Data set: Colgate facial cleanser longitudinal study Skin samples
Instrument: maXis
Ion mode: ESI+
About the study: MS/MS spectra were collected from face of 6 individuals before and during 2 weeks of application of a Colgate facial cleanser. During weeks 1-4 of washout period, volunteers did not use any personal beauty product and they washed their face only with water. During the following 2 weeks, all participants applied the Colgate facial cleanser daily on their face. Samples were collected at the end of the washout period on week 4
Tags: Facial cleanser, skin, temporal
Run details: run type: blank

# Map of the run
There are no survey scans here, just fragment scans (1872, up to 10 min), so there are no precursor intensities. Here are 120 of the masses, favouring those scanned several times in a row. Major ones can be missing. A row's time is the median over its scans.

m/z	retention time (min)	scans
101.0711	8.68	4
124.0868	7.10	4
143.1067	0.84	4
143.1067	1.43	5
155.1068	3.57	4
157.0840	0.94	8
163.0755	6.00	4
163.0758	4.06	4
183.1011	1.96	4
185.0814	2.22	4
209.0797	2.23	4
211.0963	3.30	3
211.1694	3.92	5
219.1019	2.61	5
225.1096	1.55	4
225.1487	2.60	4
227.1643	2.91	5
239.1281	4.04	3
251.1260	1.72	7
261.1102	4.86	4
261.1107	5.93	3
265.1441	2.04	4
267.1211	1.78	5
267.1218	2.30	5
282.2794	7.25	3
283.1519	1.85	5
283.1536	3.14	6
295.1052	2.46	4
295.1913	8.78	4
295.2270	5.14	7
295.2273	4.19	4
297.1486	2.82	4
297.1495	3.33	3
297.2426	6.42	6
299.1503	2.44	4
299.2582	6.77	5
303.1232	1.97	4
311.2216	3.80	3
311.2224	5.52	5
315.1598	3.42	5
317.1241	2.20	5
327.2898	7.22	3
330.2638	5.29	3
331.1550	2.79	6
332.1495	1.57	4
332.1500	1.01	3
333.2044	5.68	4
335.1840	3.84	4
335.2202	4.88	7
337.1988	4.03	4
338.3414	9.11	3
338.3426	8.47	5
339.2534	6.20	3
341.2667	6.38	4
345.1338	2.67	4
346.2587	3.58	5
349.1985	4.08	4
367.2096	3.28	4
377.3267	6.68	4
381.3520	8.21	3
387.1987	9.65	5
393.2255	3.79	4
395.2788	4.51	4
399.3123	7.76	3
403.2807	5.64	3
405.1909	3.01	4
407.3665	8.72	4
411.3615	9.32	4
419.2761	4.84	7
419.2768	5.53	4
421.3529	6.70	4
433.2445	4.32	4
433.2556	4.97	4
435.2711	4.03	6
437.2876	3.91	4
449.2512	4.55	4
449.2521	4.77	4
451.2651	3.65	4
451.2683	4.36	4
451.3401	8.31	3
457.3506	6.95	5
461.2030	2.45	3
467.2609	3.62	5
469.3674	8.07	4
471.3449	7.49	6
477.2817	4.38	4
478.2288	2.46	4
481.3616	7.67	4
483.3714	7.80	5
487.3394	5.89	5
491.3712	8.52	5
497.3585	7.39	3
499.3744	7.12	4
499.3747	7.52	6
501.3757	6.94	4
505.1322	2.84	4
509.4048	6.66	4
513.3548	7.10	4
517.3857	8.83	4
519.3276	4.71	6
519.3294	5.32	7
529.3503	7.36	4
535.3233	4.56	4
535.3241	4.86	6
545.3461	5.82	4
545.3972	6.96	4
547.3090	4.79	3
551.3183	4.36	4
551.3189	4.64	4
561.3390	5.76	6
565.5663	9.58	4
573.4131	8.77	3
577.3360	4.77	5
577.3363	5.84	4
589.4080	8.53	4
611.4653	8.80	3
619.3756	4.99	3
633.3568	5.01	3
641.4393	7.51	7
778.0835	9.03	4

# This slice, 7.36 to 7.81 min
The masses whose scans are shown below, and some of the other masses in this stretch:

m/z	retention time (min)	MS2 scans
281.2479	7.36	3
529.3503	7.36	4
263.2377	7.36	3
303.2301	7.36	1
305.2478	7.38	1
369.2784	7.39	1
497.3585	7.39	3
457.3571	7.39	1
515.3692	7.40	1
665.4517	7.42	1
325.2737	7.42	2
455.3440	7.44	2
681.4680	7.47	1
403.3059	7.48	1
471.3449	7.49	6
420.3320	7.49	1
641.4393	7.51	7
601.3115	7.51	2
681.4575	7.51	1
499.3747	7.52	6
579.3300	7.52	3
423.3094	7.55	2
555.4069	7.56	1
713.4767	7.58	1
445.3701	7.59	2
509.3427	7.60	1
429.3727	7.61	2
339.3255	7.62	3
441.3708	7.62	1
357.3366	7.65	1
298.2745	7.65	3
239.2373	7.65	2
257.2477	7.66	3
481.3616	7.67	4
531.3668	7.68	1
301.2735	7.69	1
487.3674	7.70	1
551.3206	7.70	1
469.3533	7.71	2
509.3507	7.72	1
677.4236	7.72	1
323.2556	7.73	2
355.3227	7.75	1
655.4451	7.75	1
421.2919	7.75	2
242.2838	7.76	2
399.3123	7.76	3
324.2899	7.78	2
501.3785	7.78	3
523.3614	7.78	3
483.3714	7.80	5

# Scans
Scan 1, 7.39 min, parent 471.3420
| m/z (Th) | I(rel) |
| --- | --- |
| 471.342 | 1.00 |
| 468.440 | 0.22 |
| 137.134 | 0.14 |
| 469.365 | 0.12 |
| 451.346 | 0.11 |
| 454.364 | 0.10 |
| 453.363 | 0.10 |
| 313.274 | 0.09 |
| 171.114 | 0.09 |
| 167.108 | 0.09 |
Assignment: Ion formula probably C30H47O4+. A better scan would help confirm this.

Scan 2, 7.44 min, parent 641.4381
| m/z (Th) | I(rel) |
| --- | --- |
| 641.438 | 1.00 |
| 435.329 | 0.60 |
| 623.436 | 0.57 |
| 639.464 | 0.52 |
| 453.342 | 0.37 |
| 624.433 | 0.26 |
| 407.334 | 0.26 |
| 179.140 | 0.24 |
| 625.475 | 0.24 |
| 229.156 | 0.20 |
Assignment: Ion formula probably C35H57N6O5+. Confidence 0.57.
Ranked candidates for C35H56N6O5 [M+H]+: CC(=O)Nc1nnn(C2CC34COCC(C)(C2OCCN)C3CCC2C4=CCC3(C)C(C(=O)O)C(C)(C(C)C(C)C)CCC23C)n1, p=0.20 | CC(=O)Nc1nnn(C2CC3(C)COCC4(C5=CCC6(C)C(C(=O)O)C(C)(C(C)C(C)C)CCC6(C)C5CCC34)C2OCCN)n1, p=0.08 | not listed, p=0.72
Assigned peaks: m/z 453.342 C24H45N4O4+ (loss of C11H12N2O) | m/z 641.438 C35H57N6O5+ (precursor)

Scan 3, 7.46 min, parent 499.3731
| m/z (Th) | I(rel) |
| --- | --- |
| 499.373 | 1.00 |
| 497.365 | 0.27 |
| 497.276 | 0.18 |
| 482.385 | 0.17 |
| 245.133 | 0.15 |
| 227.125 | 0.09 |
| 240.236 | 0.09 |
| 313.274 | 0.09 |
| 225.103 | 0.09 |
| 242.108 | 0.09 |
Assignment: Formula: undetermined. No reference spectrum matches.

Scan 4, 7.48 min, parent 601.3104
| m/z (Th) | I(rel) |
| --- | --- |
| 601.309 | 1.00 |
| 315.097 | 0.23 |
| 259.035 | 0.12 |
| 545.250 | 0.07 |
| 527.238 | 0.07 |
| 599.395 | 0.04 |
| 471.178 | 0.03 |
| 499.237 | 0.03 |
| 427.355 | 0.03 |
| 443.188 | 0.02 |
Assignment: C28H51NaO10P+; most likely C28H51O10P as [M+Na]+. No structure assigned. A better scan would help confirm this. Confidence 0.78.
Assigned peaks: m/z 427.355 C27H48NaO2+ (loss of CH3O8P) | m/z 471.178 C20H33NaO9P+ (loss of C8H18O) | m/z 527.238 C24H41NaO9P+ (loss of C4H10O) | m/z 545.250 C24H43NaO10P+ (loss of C4H8) | m/z 601.309 C28H51NaO10P+ (precursor)

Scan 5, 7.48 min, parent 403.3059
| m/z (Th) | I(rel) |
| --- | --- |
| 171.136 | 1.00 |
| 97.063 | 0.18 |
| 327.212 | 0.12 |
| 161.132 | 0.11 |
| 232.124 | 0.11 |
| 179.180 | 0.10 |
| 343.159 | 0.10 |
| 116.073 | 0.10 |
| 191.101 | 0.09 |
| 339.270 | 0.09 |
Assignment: Ion formula probably C22H43O6+. Some main peaks are unassigned, so the spectrum may be mixed.

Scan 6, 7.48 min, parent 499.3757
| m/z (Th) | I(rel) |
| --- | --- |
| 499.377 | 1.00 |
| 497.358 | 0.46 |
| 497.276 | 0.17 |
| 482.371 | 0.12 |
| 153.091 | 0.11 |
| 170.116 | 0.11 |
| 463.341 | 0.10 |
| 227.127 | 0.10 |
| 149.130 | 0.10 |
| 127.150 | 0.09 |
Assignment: Ion formula probably C32H51O4+. A better scan would help confirm this.

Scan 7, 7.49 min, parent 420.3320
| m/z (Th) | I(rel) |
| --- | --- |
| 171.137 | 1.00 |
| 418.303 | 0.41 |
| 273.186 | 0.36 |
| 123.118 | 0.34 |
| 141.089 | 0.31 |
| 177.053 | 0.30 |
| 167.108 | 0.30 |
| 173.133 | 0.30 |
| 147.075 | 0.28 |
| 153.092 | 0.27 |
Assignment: Ion formula probably C22H46NO6+. A better scan would help confirm this.

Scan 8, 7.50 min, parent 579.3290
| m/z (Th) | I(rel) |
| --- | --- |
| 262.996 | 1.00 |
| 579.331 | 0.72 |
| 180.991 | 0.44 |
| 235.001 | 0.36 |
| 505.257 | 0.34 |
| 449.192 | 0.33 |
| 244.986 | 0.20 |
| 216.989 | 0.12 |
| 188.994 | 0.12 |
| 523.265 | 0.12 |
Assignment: Elutes with scan 4, and together they fit one molecule, C28H51O10P, as [M+Na]+ there and [M+H]+ here. The ion is then C28H52O10P+.
Assigned peaks: m/z 180.991 C4H6O6P+ | m/z 188.994 C6H6O5P+ | m/z 216.989 C7H6O6P+ | m/z 449.192 C20H34O9P+ (loss of C8H18O) | m/z 505.257 C24H42O9P+ (loss of C4H10O) | m/z 523.265 C24H44O10P+ (loss of C4H8) | m/z 579.331 C28H52O10P+ (precursor)

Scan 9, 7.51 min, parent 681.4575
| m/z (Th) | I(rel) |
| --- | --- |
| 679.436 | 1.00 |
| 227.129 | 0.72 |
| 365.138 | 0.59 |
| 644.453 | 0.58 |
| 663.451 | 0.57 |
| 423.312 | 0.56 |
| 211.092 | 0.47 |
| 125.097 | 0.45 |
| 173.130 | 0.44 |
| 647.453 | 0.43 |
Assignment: Ion formula probably C38H65O10+.

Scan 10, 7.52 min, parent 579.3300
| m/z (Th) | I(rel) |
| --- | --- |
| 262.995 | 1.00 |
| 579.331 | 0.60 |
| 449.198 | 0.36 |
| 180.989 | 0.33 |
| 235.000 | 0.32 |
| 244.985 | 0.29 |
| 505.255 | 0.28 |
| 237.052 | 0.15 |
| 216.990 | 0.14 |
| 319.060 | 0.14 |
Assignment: Comes out with scan 4, and the two masses fit one molecule, C28H51O10P, as [M+Na]+ there and [M+H]+ here. So this ion is probably C28H52O10P+.
Ranked candidates for C28H51O10P [M+H]+: CCCCOC(=O)CC(C(=O)OCCCC)P(=O)(OCCCC)C(CC(=O)OCCCC)C(=O)OCCCC (in silico), p=0.13 | not listed, p=0.87
Assigned peaks: m/z 180.989 C4H6O6P+ | m/z 216.990 C7H6O6P+ | m/z 235.000 C7H8O7P+ | m/z 244.985 C8H6O7P+ | m/z 505.255 C24H42O9P+ (loss of C4H10O) | m/z 579.331 C28H52O10P+ (precursor)

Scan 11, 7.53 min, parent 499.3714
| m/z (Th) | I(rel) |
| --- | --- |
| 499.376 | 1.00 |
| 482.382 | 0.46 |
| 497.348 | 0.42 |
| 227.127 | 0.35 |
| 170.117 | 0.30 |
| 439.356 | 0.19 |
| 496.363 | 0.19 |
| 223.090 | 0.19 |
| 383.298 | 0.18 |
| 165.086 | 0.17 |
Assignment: Ion formula probably C30H52NaO4+. A better scan would help confirm this.

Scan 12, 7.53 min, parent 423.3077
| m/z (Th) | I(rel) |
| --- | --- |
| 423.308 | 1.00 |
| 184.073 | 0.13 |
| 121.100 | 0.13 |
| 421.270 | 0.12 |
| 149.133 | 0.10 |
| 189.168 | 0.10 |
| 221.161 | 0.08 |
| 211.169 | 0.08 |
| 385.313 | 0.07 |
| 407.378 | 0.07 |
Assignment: Fragments with one fitting formula: 149.133 C11H17+. Formula: undetermined. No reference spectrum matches.

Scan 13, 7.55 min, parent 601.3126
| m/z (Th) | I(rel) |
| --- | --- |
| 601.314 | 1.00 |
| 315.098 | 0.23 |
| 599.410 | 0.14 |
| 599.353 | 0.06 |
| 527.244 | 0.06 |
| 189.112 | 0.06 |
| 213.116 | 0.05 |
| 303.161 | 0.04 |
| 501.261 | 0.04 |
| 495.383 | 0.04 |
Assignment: Ion formula probably C28H51NaO10P+. A better scan would help confirm this.

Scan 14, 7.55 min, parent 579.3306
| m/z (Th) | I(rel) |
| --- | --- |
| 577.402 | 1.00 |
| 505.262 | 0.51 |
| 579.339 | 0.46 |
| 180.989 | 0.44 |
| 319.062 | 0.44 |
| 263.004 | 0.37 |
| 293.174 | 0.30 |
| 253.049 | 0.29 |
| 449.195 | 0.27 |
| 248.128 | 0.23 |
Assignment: Appears at about the same time as scan 4, and together they fit one molecule, C28H51O10P, as [M+Na]+ there and [M+H]+ here. The ion is then C28H52O10P+.

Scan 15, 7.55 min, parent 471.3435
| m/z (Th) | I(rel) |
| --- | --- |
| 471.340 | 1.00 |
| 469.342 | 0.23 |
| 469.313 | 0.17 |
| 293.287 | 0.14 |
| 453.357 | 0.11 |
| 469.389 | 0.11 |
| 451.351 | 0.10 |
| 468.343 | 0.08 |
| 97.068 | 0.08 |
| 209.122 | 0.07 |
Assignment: Formula: undetermined. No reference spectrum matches.

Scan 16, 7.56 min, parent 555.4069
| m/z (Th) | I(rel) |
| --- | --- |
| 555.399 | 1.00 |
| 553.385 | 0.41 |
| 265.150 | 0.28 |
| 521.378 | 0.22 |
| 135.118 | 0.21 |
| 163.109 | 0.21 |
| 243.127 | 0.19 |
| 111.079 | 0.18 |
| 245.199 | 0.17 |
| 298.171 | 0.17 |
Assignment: Fragments with one fitting formula: 135.118 C10H15+. Formula: undetermined. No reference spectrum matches.

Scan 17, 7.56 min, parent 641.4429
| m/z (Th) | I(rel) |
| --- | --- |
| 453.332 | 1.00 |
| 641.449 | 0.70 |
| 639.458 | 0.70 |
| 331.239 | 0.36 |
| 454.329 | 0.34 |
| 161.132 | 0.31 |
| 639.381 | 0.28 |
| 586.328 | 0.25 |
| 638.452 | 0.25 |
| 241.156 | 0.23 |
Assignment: Fragments with one fitting formula: 161.132 C12H17+. Formula: undetermined. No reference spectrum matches.

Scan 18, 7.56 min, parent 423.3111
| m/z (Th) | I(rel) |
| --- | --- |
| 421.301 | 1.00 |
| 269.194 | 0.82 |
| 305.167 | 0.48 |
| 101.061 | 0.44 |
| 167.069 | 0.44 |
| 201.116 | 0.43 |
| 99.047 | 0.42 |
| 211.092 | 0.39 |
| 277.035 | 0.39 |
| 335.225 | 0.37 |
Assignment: Fragments with one fitting formula: 101.061 C5H9O2+. Formula: undetermined. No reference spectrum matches.

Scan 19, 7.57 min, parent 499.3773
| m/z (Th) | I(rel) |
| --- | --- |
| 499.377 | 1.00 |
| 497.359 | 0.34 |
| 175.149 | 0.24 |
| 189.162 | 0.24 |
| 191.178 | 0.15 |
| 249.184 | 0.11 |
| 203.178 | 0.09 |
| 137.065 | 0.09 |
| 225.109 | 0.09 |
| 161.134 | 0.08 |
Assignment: The ion is C32H51O4+.

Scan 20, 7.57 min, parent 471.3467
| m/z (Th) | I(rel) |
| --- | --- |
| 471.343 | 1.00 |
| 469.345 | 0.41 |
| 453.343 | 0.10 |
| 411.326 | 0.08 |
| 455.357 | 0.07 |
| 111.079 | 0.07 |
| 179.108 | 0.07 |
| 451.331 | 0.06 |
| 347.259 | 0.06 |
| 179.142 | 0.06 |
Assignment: Ion formula probably C30H47O4+.

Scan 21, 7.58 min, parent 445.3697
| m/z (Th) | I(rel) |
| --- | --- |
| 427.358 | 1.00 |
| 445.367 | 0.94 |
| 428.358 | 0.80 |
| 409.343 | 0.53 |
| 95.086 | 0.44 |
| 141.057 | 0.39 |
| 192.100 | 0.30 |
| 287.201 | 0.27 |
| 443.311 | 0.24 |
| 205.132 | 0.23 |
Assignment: Ion formula probably C29H49O3+. A better scan would help confirm this. Some main peaks are unassigned, so the spectrum may be mixed.

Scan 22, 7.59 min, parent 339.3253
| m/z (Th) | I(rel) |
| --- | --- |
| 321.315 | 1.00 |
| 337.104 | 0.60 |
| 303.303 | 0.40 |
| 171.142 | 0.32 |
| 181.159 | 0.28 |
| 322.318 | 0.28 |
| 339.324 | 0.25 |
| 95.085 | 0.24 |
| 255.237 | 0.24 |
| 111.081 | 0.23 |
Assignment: The ion is C22H43O2+. Confidence 1.00.
Assigned peaks: m/z 95.085 C7H11+ | m/z 111.081 C7H11O+ | m/z 181.159 C12H21O+ (loss of C10H22O) | m/z 303.303 C22H39+ (loss of 2 H2O) | m/z 321.315 C22H41O+ (loss of H2O) | m/z 339.324 C22H43O2+ (precursor)

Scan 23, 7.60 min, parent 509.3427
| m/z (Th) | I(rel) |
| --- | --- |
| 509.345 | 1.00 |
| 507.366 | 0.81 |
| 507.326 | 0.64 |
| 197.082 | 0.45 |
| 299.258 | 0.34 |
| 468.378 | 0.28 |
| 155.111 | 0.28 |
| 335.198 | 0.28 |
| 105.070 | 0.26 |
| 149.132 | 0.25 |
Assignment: Fragments with one fitting formula: 105.070 C8H9+. Formula: undetermined. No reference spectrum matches.

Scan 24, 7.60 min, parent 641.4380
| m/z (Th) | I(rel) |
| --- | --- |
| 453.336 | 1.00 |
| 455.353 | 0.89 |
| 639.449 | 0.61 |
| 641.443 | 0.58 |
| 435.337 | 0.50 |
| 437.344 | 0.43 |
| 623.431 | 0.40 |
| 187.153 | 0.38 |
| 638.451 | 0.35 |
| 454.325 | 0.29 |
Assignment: Losses from the precursor: H2O to 623.431. Formula: undetermined. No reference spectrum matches.

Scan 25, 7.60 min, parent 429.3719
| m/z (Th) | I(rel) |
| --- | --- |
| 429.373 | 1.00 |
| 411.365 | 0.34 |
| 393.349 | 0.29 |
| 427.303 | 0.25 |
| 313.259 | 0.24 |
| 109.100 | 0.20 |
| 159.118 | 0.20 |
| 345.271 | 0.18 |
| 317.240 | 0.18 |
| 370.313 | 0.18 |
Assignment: The ion is C29H49O2+. Some main peaks are unassigned, so the spectrum may be mixed.

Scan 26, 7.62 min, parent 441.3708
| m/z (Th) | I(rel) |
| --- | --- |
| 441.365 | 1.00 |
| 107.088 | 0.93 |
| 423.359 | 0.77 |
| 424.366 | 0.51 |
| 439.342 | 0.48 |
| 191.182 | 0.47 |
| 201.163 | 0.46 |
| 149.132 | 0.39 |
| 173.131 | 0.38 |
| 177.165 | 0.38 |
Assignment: Losses from the precursor: H2O to 423.359. Formula: undetermined. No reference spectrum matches.

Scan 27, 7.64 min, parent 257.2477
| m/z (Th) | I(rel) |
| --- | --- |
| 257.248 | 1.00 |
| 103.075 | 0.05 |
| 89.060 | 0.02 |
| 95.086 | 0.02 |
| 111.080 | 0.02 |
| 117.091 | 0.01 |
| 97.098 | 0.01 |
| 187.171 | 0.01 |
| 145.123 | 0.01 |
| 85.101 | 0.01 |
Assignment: C16H33O2+; most likely C16H32O2 as [M+H]+. No structure assigned. Confidence 0.83. Likely class: Fatty Acyls.
Ranked candidates for C16H32O2 [M+H]+: Methyl pentadecanoate, CCCCCCCCCCCCCCC(=O)OC, p=0.23 | Palmitic acid, CCCCCCCCCCCCCCCC(=O)O, p=0.03 | not listed, p=0.74
Assigned peaks: m/z 85.101 C6H13+ (loss of C10H20O2) | m/z 95.086 C7H11+ | m/z 103.075 C5H11O2+ (loss of C11H22) | m/z 111.080 C7H11O+ | m/z 117.091 C6H13O2+ (loss of C10H20) | m/z 145.123 C8H17O2+ (loss of C8H16) | m/z 257.248 C16H33O2+ (precursor)

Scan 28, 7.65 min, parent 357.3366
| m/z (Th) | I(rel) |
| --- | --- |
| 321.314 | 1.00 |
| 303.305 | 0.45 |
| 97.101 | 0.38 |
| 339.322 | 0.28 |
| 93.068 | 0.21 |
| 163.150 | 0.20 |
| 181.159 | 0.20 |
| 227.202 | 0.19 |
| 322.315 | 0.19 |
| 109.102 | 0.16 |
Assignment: The ion is C22H45O3+. Confidence 0.90.
Ranked candidates for C22H44O3 [M+H]+: 3-hydroxydocosanoic acid, CCCCCCCCCCCCCCCCCCCC(O)CC(=O)O, p=0.10 | 9-hydroxydocosanoic acid, CCCCCCCCCCCCCC(O)CCCCCCCC(=O)O, p=0.06 | not listed, p=0.84
Assigned peaks: m/z 97.101 C7H13+ | m/z 109.102 C8H13+ | m/z 181.159 C12H21O+ | m/z 303.305 C22H39+ (loss of 3 H2O) | m/z 321.314 C22H41O+ (loss of 2 H2O)

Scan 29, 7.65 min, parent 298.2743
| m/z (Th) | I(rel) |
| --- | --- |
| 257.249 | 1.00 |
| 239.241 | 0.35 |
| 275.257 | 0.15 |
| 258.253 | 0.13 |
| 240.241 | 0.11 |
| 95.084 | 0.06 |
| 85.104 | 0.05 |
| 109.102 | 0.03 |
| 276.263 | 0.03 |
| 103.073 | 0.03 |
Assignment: The ion is C18H36NO2+. A better scan would help confirm this. Confidence 0.93.
Assigned peaks: m/z 257.249 C16H33O2+ (loss of C2H3N)

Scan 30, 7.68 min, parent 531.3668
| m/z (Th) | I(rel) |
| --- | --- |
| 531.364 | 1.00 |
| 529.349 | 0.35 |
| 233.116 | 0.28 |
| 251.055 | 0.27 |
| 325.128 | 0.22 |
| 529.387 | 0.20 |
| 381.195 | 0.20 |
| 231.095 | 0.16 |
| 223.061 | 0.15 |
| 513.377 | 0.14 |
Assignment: Ion formula probably C32H51O6+. A better scan would help confirm this.

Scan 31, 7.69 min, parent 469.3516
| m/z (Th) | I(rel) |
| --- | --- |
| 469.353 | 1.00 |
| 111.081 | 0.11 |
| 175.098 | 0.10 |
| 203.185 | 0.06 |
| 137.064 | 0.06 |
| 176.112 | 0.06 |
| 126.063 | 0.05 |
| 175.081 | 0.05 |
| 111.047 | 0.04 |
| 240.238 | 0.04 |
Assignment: Fragments with one fitting formula: 111.081 C7H11O+. Formula: undetermined. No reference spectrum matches.

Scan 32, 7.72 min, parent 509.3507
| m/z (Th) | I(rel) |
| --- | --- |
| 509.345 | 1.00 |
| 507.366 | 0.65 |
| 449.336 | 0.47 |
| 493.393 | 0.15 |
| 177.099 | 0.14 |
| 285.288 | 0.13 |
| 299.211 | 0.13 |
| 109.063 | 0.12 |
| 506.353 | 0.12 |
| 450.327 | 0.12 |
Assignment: Formula: undetermined. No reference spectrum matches.

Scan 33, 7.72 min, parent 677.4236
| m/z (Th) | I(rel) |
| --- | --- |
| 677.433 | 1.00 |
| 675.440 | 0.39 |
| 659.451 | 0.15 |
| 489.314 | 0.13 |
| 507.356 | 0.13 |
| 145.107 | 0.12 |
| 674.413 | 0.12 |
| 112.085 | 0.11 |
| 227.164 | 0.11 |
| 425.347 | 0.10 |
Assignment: Fragments with one fitting formula: 145.107 C5H13N4O+. Formula: undetermined. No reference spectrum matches.

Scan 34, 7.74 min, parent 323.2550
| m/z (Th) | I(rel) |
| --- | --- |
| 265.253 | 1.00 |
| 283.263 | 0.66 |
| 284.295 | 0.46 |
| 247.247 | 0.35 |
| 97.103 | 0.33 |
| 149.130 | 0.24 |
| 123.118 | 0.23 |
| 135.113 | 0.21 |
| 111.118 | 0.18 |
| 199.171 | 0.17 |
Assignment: Ion formula probably C20H35O3+. A better scan would help confirm this.

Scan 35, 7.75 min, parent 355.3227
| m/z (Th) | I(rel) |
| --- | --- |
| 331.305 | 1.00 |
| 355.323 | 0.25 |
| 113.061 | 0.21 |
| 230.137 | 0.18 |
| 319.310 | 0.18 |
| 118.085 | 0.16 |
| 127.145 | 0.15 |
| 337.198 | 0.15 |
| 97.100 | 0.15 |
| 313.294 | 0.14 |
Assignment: Ion formula probably C22H43O3+. A better scan would help confirm this. Some main peaks are unassigned, so the spectrum may be mixed.

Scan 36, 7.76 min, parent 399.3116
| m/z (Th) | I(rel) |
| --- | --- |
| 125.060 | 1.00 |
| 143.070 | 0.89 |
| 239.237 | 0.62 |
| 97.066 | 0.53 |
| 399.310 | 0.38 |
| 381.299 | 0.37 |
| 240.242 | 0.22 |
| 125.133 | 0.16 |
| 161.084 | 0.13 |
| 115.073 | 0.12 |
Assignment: C23H43O5+; most likely C23H42O5 as [M+H]+. No structure assigned. Confidence 0.82.
Assigned peaks: m/z 97.066 C6H9O+ | m/z 125.060 C7H9O2+ | m/z 125.133 C9H17+ | m/z 143.070 C7H11O3+ | m/z 239.237 C16H31O+ (loss of C7H12O4) | m/z 381.299 C23H41O4+ (loss of H2O) | m/z 399.310 C23H43O5+ (precursor)

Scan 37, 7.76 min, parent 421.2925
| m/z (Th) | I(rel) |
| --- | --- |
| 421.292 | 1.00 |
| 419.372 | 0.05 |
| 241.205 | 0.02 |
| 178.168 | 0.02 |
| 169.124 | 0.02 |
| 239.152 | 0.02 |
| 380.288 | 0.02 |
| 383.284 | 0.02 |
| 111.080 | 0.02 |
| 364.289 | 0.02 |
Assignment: Comes out with scan 36, and together they fit one molecule, C23H42O5, as [M+H]+ there and [M+Na]+ here. So this ion is probably C23H42NaO5+.

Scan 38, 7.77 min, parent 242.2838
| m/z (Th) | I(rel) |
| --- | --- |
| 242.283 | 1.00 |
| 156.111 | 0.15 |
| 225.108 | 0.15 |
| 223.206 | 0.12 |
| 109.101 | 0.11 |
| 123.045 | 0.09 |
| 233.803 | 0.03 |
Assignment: Ion formula probably C16H36N+.

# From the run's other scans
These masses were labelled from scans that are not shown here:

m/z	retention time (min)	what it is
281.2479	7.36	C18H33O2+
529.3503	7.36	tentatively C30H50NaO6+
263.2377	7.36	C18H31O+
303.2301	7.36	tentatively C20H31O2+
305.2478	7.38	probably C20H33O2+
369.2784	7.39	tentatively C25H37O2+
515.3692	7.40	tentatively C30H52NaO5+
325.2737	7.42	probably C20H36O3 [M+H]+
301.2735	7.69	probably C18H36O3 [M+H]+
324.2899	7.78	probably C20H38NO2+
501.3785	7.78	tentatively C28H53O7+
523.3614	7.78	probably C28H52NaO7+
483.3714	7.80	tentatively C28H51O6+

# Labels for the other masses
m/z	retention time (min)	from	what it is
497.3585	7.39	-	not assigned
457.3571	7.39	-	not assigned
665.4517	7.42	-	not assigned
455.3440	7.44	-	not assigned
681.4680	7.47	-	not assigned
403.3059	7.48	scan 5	tentatively C22H43O6+ (the spectrum may be mixed)
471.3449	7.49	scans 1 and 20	tentatively C30H47O4+
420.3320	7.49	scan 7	tentatively C22H46NO6+
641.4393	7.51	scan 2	tentatively C35H57N6O5+
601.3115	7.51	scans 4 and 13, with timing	probably [M+Na]+ of the molecule that gives 579.3300 (C28H51O10P)
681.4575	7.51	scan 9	tentatively C38H65O10+
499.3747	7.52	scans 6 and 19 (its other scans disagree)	tentatively C32H51O4+
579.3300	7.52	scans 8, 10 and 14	probably C28H51O10P [M+H]+
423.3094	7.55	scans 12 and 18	not assigned
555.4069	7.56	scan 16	not assigned
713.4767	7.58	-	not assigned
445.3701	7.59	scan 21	tentatively C29H49O3+ (the spectrum may be mixed)
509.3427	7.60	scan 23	not assigned
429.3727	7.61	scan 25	probably C29H49O2+ (the spectrum may be mixed)
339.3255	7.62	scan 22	C22H43O2+
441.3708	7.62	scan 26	not assigned
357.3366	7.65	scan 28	C22H45O3+
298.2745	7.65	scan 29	probably C18H36NO2+
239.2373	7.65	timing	probably [M+H-H2O]+ of the molecule that gives 257.2477 (C16H32O2)
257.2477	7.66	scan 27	probably C16H32O2 [M+H]+
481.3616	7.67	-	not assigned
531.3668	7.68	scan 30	tentatively C32H51O6+
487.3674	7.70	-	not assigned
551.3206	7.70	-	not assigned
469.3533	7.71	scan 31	not assigned
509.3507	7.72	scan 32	not assigned
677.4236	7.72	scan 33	not assigned
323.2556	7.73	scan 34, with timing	tentatively C20H35O3+, though it may just be [M+Na]+ of the molecule that gives 301.2735 (C18H36O3)
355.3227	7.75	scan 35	tentatively C22H43O3+ (the spectrum may be mixed)
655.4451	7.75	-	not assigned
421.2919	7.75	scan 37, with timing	probably [M+Na]+ of the molecule that gives 399.3123 (C23H42O5)
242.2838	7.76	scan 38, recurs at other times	tentatively C16H36N+ (perhaps background, or a peak's tail)
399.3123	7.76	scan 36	probably C23H42O5 [M+H]+

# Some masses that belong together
- At 7.52 min, 2 masses probably come from one molecule, C28H51O10P: 579.3300 [M+H]+ and 601.3115 [M+Na]+.
- At 7.66 min, 2 masses probably come from one molecule, C16H32O2: 257.2477 [M+H]+ and 239.2373 [M+H-H2O]+.
- At 7.76 min, 2 masses probably come from one molecule, C23H42O5: 399.3123 [M+H]+ and 421.2919 [M+Na]+.